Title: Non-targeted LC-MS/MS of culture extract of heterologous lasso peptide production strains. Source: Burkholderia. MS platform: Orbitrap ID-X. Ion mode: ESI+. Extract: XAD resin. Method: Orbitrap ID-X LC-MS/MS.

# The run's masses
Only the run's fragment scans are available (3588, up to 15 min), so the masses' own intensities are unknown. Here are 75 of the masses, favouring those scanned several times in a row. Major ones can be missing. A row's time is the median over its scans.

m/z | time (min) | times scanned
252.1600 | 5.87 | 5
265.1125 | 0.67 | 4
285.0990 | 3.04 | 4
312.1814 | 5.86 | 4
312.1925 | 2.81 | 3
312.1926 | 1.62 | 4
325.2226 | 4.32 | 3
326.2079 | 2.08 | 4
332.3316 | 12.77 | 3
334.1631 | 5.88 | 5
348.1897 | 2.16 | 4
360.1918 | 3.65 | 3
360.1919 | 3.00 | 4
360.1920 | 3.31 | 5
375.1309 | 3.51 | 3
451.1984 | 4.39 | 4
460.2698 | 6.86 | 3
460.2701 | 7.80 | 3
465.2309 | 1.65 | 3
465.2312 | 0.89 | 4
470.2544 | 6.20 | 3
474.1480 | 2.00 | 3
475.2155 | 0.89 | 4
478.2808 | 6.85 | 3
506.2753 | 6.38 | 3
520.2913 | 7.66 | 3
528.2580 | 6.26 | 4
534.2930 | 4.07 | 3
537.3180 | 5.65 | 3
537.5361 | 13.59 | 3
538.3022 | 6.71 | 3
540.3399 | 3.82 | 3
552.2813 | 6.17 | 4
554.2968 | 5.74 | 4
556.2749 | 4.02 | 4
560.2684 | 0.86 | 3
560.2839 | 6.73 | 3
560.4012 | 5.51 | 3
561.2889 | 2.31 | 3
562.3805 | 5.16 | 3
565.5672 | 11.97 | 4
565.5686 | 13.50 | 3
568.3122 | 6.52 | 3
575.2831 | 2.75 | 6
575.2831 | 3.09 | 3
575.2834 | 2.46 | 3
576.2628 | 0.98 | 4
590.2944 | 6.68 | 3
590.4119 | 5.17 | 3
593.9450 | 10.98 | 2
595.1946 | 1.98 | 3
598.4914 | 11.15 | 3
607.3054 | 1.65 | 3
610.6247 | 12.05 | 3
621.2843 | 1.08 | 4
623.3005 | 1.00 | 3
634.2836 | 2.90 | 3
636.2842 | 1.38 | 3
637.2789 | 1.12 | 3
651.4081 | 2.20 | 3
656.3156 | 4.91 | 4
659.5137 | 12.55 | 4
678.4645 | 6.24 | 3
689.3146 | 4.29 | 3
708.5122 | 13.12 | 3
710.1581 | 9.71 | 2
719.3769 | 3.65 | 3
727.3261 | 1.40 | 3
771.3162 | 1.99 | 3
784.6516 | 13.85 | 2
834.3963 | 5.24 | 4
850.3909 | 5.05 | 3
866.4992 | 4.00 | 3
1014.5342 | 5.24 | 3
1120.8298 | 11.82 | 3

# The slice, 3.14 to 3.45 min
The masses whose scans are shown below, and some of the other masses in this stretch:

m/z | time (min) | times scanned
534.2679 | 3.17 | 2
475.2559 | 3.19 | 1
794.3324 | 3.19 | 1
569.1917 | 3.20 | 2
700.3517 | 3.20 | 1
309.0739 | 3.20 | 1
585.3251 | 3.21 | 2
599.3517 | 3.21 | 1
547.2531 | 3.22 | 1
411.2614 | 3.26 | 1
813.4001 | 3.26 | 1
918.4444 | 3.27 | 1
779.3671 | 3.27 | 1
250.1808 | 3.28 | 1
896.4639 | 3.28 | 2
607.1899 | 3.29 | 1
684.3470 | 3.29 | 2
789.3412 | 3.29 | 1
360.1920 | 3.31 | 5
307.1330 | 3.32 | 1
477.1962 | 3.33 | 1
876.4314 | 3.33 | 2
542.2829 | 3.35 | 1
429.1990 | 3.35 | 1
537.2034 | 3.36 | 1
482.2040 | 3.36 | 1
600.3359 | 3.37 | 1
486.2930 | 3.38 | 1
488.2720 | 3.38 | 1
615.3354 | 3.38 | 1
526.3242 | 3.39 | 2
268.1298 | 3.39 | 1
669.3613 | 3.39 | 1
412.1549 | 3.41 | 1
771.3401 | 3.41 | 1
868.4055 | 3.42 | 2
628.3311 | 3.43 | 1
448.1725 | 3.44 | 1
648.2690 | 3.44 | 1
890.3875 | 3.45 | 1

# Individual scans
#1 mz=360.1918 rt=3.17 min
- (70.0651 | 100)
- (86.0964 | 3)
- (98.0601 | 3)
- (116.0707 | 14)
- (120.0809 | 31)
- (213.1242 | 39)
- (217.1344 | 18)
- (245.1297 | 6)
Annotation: Likely Phe-Pro-Pro, NC(Cc1ccccc1)C(=O)N1CCCC1C(=O)N1CCCC1C(=O)O or a close isomer (C19H25N3O4, [M+H]+). Class: Polypeptides.
Peaks: 70.0651 C4H8N+ | 116.0707 C5H10NO2+ | 120.0809 C8H10N+ | 213.1242 C10H17N2O3+ | 217.1344 C13H17N2O+

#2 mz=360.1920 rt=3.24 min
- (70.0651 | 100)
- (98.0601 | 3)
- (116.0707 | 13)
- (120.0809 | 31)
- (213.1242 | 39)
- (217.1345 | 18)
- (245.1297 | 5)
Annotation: Likely Phe-Pro-Pro, NC(Cc1ccccc1)C(=O)N1CCCC1C(=O)N1CCCC1C(=O)O or a close isomer (C19H25N3O4, [M+H]+). Class: Polypeptides.
Peaks: 70.0651 C4H8N+ | 116.0707 C5H10NO2+ | 120.0809 C8H10N+ | 213.1242 C10H17N2O3+ | 217.1345 C13H17N2O+

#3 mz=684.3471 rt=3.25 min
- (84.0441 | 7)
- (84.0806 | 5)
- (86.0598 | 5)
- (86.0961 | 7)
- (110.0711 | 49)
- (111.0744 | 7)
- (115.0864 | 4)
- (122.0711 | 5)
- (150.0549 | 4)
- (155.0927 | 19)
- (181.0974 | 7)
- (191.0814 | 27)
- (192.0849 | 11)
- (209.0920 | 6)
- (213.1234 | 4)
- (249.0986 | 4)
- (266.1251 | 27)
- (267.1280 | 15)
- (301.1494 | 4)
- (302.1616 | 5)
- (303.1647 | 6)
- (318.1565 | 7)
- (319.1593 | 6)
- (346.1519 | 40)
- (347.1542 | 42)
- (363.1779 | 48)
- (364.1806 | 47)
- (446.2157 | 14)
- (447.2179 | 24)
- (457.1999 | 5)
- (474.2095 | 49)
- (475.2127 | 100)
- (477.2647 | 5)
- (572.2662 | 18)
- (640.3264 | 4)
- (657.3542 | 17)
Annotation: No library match. Formula: undetermined. Fragments with one fitting formula: 155.0927 C6H11N4O+, 110.0711 C5H8N3+, 86.0961 C5H12N+, 86.0598 C4H8NO+, 84.0806 C5H10N+, 84.0441 C4H6NO+. Often a marker: 110.0711 (histidine immonium); isomers are possible.

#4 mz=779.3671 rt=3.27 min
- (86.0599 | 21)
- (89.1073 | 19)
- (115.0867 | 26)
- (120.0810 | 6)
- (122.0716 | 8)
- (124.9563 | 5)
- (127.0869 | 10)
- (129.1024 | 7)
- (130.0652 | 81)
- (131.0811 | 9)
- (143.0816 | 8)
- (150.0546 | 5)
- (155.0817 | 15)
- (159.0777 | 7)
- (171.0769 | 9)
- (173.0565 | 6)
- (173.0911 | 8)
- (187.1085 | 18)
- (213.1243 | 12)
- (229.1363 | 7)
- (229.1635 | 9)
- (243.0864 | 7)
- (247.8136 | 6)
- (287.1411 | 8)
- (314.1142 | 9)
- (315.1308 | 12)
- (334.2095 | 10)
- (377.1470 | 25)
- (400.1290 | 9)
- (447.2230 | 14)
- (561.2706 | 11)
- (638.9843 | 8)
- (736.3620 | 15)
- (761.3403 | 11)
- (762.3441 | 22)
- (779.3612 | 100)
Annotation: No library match. Formula: undetermined. Fragments with one fitting formula: 171.0769 C7H11N2O3+, 155.0817 C7H11N2O2+, 150.0546 C8H8NO2+, 143.0816 C6H11N2O2+, 131.0811 C5H11N2O2+, 130.0652 C9H8N+, 129.1024 C6H13N2O+, 127.0869 C6H11N2O+, 122.0716 C6H8N3+, 120.0810 C8H10N+, 115.0867 C5H11N2O+, 89.1073 C4H13N2+, 86.0599 C4H8NO+. Often a marker: 130.0652 (indole methylene); isomers are possible.

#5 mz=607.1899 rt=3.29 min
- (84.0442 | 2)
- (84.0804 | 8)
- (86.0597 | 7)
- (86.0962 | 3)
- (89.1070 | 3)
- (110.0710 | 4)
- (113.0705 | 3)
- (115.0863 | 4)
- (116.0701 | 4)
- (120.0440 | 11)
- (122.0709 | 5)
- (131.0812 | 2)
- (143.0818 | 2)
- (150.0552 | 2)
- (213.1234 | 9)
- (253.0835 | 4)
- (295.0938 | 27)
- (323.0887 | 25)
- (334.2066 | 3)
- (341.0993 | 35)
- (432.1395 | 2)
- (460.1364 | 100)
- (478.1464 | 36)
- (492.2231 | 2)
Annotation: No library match. Formula: undetermined. Mass differences fit C5H7NO3 to 478.1464. Fragments with one fitting formula: 120.0440 C7H6NO+, 86.0597 C4H8NO+, 84.0804 C5H10N+.

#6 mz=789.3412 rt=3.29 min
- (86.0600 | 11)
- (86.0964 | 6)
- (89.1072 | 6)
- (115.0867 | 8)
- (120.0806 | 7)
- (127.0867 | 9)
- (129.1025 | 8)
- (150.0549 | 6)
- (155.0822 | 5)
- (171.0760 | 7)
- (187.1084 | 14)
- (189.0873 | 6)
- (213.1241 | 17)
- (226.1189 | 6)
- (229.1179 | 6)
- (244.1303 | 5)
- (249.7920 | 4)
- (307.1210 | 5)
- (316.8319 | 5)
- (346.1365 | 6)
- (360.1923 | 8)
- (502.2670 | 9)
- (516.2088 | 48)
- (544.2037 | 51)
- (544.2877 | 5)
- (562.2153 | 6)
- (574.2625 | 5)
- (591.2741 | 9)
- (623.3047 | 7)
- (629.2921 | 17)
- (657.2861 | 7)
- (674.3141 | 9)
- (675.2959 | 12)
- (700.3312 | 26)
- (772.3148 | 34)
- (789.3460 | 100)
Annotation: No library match. Formula: undetermined. Mass differences fit NH3 to 772.3148. Fragments with one fitting formula: 171.0760 C7H11N2O3+, 129.1025 C6H13N2O+, 127.0867 C6H11N2O+, 120.0806 C8H10N+, 115.0867 C5H11N2O+, 89.1072 C4H13N2+, 86.0964 C5H12N+, 86.0600 C4H8NO+.

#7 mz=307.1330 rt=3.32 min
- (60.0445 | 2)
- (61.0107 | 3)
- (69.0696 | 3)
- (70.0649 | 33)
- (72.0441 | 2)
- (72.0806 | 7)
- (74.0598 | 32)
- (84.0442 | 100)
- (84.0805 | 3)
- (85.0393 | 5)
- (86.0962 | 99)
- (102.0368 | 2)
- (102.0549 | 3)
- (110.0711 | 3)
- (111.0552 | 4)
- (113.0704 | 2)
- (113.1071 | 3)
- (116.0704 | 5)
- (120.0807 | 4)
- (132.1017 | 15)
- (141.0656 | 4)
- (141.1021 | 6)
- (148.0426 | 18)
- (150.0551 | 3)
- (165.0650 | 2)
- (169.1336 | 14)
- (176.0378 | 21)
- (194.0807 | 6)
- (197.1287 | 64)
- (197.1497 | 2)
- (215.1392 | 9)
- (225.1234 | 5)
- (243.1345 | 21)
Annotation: C12H23N2O5S+; most likely C12H22N2O5S as [M+H]+. No structure assigned. Class: Carboxylic acids and derivatives.
Peaks: 70.0649 C4H8N+ | 72.0806 C4H10N+ | 74.0598 C3H8NO+ | 84.0442 C4H6NO+ | 85.0393 C3H5N2O+ | 86.0962 C5H12N+ | 111.0552 C5H7N2O+ | 116.0704 C5H10NO2+ | 120.0807 C8H10N+ | 132.1017 C6H14NO2+ | 141.0656 C6H9N2O2+ | 141.1021 C7H13N2O+ | 148.0426 C5H10NO2S+ | 169.1336 C9H17N2O+ | 176.0378 C6H10NO3S+ | 194.0807 C10H12NO3+ | 197.1287 C10H17N2O2+ | 215.1392 C10H19N2O3+ | 225.1234 C11H17N2O3+ | 243.1345 C11H19N2O4+

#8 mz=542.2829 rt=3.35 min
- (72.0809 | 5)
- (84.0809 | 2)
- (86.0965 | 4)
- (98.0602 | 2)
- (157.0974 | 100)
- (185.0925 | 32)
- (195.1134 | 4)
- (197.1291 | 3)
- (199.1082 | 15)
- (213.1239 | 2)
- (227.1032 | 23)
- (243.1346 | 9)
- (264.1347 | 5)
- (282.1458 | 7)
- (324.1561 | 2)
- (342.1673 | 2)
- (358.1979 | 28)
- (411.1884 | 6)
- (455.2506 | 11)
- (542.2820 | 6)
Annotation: C24H40N5O9+; most likely C24H39N5O9 as [M+H]+. No structure assigned. Class: Polypeptides.
Peaks: 72.0809 C4H10N+ | 86.0965 C5H12N+ | 157.0974 C7H13N2O2+ | 185.0925 C8H13N2O3+ | 199.1082 C9H15N2O3+ | 227.1032 C10H15N2O4+ | 243.1346 C11H19N2O4+ | 264.1347 C13H18N3O3+ | 282.1458 C13H20N3O4+ | 358.1979 C16H28N3O6+ | 411.1884 C18H27N4O7+ | 455.2506 C21H35N4O7+ | 542.2820 precursor
Structure candidates for C24H39N5O9 [M+H]+, most likely first: CC(C)CC(NC(=O)C(CCC(=O)O)NC(=O)C1CCCN1C(=O)C1CCCN1C(=O)C(N)CO)C(=O)O (in silico) (0.12) | CCC(C)C(NC(=O)C(CCC(=O)O)NC(=O)C1CCCN1C(=O)C1CCCN1C(=O)C(N)CO)C(=O)O (in silico) (0.08) | not listed (0.80)

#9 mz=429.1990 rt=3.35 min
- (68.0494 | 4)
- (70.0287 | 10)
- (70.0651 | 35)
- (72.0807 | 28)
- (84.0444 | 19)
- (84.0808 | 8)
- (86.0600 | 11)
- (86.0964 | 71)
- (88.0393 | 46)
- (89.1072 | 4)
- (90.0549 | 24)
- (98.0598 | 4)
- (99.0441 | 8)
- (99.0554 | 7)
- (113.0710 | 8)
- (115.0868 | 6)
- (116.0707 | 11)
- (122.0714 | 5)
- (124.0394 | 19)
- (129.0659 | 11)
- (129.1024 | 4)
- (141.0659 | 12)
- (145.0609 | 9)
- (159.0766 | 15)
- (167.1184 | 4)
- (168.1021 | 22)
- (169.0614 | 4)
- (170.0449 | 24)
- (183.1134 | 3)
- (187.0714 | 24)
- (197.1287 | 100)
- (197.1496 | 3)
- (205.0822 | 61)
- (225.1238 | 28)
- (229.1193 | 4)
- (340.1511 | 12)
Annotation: C18H29N4O8+; most likely C18H28N4O8 as [M+H]+. No structure assigned. Class: Polypeptides.
Peaks: 68.0494 C4H6N+ | 70.0287 C3H4NO+ | 70.0651 C4H8N+ | 72.0807 C4H10N+ | 84.0444 C4H6NO+ | 84.0808 C5H10N+ | 86.0600 C4H8NO+ | 86.0964 C5H12N+ | 88.0393 C3H6NO2+ | 89.1072 C4H13N2+ | 90.0549 C3H8NO2+ | 99.0441 C5H7O2+ | 99.0554 C4H7N2O+ | 113.0710 C5H9N2O+ | 115.0868 C5H11N2O+ | 116.0707 C5H10NO2+ | 122.0714 C6H8N3+ | 124.0394 C6H6NO2+ | 129.0659 C5H9N2O2+ | 141.0659 C6H9N2O2+ | 145.0609 C5H9N2O3+ | 159.0766 C6H11N2O3+ | 168.1021 C9H14NO2+ | 169.0614 C7H9N2O3+ | 170.0449 C7H8NO4+ | 187.0714 C7H11N2O4+ | 197.1287 C10H17N2O2+ | 205.0822 C7H13N2O5+ | 225.1238 C11H17N2O3+ | 340.1511 C15H22N3O6+

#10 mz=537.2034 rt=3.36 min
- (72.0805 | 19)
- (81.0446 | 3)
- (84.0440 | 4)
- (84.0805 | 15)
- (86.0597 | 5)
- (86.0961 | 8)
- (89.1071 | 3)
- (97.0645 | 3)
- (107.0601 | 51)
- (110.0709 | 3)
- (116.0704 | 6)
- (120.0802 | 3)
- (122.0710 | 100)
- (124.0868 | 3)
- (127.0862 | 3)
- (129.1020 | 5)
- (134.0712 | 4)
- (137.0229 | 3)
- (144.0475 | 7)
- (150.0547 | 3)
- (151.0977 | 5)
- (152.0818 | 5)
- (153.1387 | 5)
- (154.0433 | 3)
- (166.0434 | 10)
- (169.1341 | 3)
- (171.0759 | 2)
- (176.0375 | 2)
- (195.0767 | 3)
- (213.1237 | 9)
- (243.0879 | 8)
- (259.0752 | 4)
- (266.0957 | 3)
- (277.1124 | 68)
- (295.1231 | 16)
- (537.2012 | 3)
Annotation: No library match. Formula: undetermined. Fragments with one fitting formula: 152.0818 C7H10N3O+, 129.1020 C6H13N2O+, 122.0710 C6H8N3+, 116.0704 C5H10NO2+, 107.0601 C6H7N2+, 86.0961 C5H12N+, 84.0805 C5H10N+, 72.0805 C4H10N+.

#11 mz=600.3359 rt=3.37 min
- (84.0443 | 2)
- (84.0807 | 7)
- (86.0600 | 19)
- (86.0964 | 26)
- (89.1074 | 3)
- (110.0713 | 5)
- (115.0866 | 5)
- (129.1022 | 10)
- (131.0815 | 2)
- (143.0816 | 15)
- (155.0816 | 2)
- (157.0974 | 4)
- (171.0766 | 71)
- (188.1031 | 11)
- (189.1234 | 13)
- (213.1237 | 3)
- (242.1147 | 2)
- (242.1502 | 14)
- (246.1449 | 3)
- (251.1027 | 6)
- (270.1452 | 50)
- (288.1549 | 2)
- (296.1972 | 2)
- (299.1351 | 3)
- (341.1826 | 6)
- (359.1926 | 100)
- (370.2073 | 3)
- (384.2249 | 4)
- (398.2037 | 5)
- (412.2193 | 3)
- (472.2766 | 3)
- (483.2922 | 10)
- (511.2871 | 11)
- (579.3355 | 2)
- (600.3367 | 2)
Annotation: C26H46N7O9+; most likely C26H45N7O9 as [M+H]+. No structure assigned.
Peaks: 84.0807 C5H10N+ | 86.0600 C4H8NO+ | 86.0964 C5H12N+ | 110.0713 C5H8N3+ | 115.0866 C5H11N2O+ | 129.1022 C6H13N2O+ | 143.0816 C6H11N2O2+ | 157.0974 C7H13N2O2+ | 171.0766 C7H11N2O3+ | 188.1031 C7H14N3O3+ | 189.1234 C8H17N2O3+ | 242.1502 C11H20N3O3+ | 251.1027 C12H15N2O4+ | 270.1452 C12H20N3O4+ | 341.1826 C15H25N4O5+ | 359.1926 C15H27N4O6+ | 384.2249 C17H30N5O5+ | 398.2037 C17H28N5O6+ | 483.2922 C22H39N6O6+ | 511.2871 C23H39N6O7+ | 600.3367 precursor

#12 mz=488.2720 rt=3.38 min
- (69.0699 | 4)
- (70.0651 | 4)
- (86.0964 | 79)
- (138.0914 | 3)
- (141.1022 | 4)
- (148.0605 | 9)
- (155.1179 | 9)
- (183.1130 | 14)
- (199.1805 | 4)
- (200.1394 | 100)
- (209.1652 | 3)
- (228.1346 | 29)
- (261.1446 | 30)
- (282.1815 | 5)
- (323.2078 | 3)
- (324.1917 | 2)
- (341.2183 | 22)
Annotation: C21H38N5O8+; most likely C21H37N5O8 as [M+H]+. No structure assigned.
Peaks: 70.0651 C4H8N+ | 86.0964 C5H12N+ | 148.0605 C5H10NO4+ | 155.1179 C8H15N2O+ | 183.1130 C9H15N2O2+ | 200.1394 C9H18N3O2+ | 228.1346 C10H18N3O3+ | 261.1446 C11H21N2O5+ | 282.1815 C14H24N3O3+

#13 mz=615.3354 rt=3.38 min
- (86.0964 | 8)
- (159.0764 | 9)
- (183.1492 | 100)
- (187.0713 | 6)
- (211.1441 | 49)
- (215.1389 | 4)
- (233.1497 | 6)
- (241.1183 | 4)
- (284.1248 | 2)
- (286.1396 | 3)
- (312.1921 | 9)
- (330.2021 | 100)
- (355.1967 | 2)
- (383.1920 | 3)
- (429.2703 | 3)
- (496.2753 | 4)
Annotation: C27H47N6O10+; most likely C27H46N6O10 as [M+H]+. No structure assigned.
Peaks: 86.0964 C5H12N+ | 159.0764 C6H11N2O3+ | 183.1492 C10H19N2O+ | 187.0713 C7H11N2O4+ | 211.1441 C11H19N2O2+ | 233.1497 C10H21N2O4+ | 312.1921 C15H26N3O4+ | 330.2021 C15H28N3O5+

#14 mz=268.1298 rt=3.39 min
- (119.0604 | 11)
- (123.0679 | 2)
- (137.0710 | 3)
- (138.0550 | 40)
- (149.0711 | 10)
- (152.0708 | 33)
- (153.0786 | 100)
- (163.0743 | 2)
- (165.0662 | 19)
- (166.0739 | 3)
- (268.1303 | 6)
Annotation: C12H18N3O4+; most likely C12H17N3O4 as [M+H]+. No structure assigned.
Peaks: 119.0604 C7H7N2+ | 138.0550 C7H8NO2+ | 149.0711 C8H9N2O+ | 152.0708 C8H10NO2+ | 153.0786 C8H11NO2+• | 165.0662 C8H9N2O2+ | 268.1303 precursor

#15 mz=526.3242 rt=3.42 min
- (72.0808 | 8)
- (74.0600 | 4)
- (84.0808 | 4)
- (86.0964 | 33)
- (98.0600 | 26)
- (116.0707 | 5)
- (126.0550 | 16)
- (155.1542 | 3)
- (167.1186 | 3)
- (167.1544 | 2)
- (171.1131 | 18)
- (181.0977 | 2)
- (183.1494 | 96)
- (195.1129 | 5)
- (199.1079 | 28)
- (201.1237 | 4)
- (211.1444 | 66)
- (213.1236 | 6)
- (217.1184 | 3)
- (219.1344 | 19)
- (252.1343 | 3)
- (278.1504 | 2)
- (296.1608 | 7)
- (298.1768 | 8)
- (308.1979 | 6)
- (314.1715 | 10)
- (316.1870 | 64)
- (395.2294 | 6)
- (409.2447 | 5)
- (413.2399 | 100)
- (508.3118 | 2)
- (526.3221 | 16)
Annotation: C25H44N5O7+; most likely C25H43N5O7 as [M+H]+. No structure assigned. Class: Polypeptides.
Peaks: 72.0808 C4H10N+ | 86.0964 C5H12N+ | 98.0600 C5H8NO+ | 116.0707 C5H10NO2+ | 126.0550 C6H8NO2+ | 171.1131 C8H15N2O2+ | 183.1494 C10H19N2O+ | 195.1129 C10H15N2O2+ | 199.1079 C9H15N2O3+ | 201.1237 C9H17N2O3+ | 211.1444 C11H19N2O2+ | 213.1236 C10H17N2O3+ | 219.1344 C9H19N2O4+ | 296.1608 C14H22N3O4+ | 298.1768 C14H24N3O4+ | 308.1979 C16H26N3O3+ | 314.1715 C14H24N3O5+ | 316.1870 C14H26N3O5+ | 395.2294 C19H31N4O5+ | 409.2447 C20H33N4O5+ | 413.2399 C19H33N4O6+ | 526.3221 precursor
Structure candidates for C25H43N5O7 [M+H]+, most likely first: CC(C)CC(N)C(=O)N1CCCC1C(=O)N1CCCC1C(=O)NC(C(=O)NC(C(=O)O)C(C)C)C(C)O (in silico) (0.06) | CCC(C)C(N)C(=O)N1CCCC1C(=O)N1CCCC1C(=O)NC(C(=O)NC(C(=O)O)C(C)C)C(C)O (in silico) (0.05) | not listed (0.89)

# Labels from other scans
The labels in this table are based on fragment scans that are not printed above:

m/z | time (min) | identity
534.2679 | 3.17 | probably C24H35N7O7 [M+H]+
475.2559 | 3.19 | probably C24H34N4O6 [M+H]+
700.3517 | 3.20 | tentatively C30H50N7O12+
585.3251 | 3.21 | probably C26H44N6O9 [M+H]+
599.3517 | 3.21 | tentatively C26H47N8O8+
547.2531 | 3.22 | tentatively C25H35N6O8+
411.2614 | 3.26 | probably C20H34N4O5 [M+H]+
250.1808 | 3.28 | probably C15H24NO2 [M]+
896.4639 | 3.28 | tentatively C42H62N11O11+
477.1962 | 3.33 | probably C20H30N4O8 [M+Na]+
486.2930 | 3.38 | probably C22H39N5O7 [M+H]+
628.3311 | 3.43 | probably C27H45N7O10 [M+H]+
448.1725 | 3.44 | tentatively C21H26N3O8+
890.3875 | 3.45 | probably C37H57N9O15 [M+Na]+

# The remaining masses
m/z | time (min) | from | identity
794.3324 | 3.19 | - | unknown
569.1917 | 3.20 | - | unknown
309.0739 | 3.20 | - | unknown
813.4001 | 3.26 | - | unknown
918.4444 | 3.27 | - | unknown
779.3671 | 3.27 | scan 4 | unknown
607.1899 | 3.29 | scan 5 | unknown
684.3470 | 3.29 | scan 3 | unknown
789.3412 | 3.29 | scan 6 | unknown
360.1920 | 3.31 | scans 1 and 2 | likely Phe-Pro-Pro or an isomer, C19H25N3O4 [M+H]+
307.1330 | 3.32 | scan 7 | probably C12H22N2O5S [M+H]+
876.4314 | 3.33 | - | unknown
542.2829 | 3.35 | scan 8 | probably C24H39N5O9 [M+H]+
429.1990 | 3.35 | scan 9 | probably C18H28N4O8 [M+H]+
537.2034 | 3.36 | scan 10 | unknown
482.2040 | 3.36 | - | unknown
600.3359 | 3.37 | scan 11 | probably C26H45N7O9 [M+H]+
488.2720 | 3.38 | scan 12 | probably C21H37N5O8 [M+H]+
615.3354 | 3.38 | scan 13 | probably C27H46N6O10 [M+H]+
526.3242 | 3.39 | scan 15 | probably C25H43N5O7 [M+H]+
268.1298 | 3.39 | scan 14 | probably C12H17N3O4 [M+H]+
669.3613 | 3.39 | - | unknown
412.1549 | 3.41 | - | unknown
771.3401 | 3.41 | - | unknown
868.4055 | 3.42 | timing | probably [M+H]+ of the molecule that gives 890.3875 (C37H57N9O15)
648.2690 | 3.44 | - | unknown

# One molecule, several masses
- At 3.45 min, 2 masses probably come from one molecule, C37H57N9O15: 890.3875 [M+Na]+ and 868.4055 [M+H]+.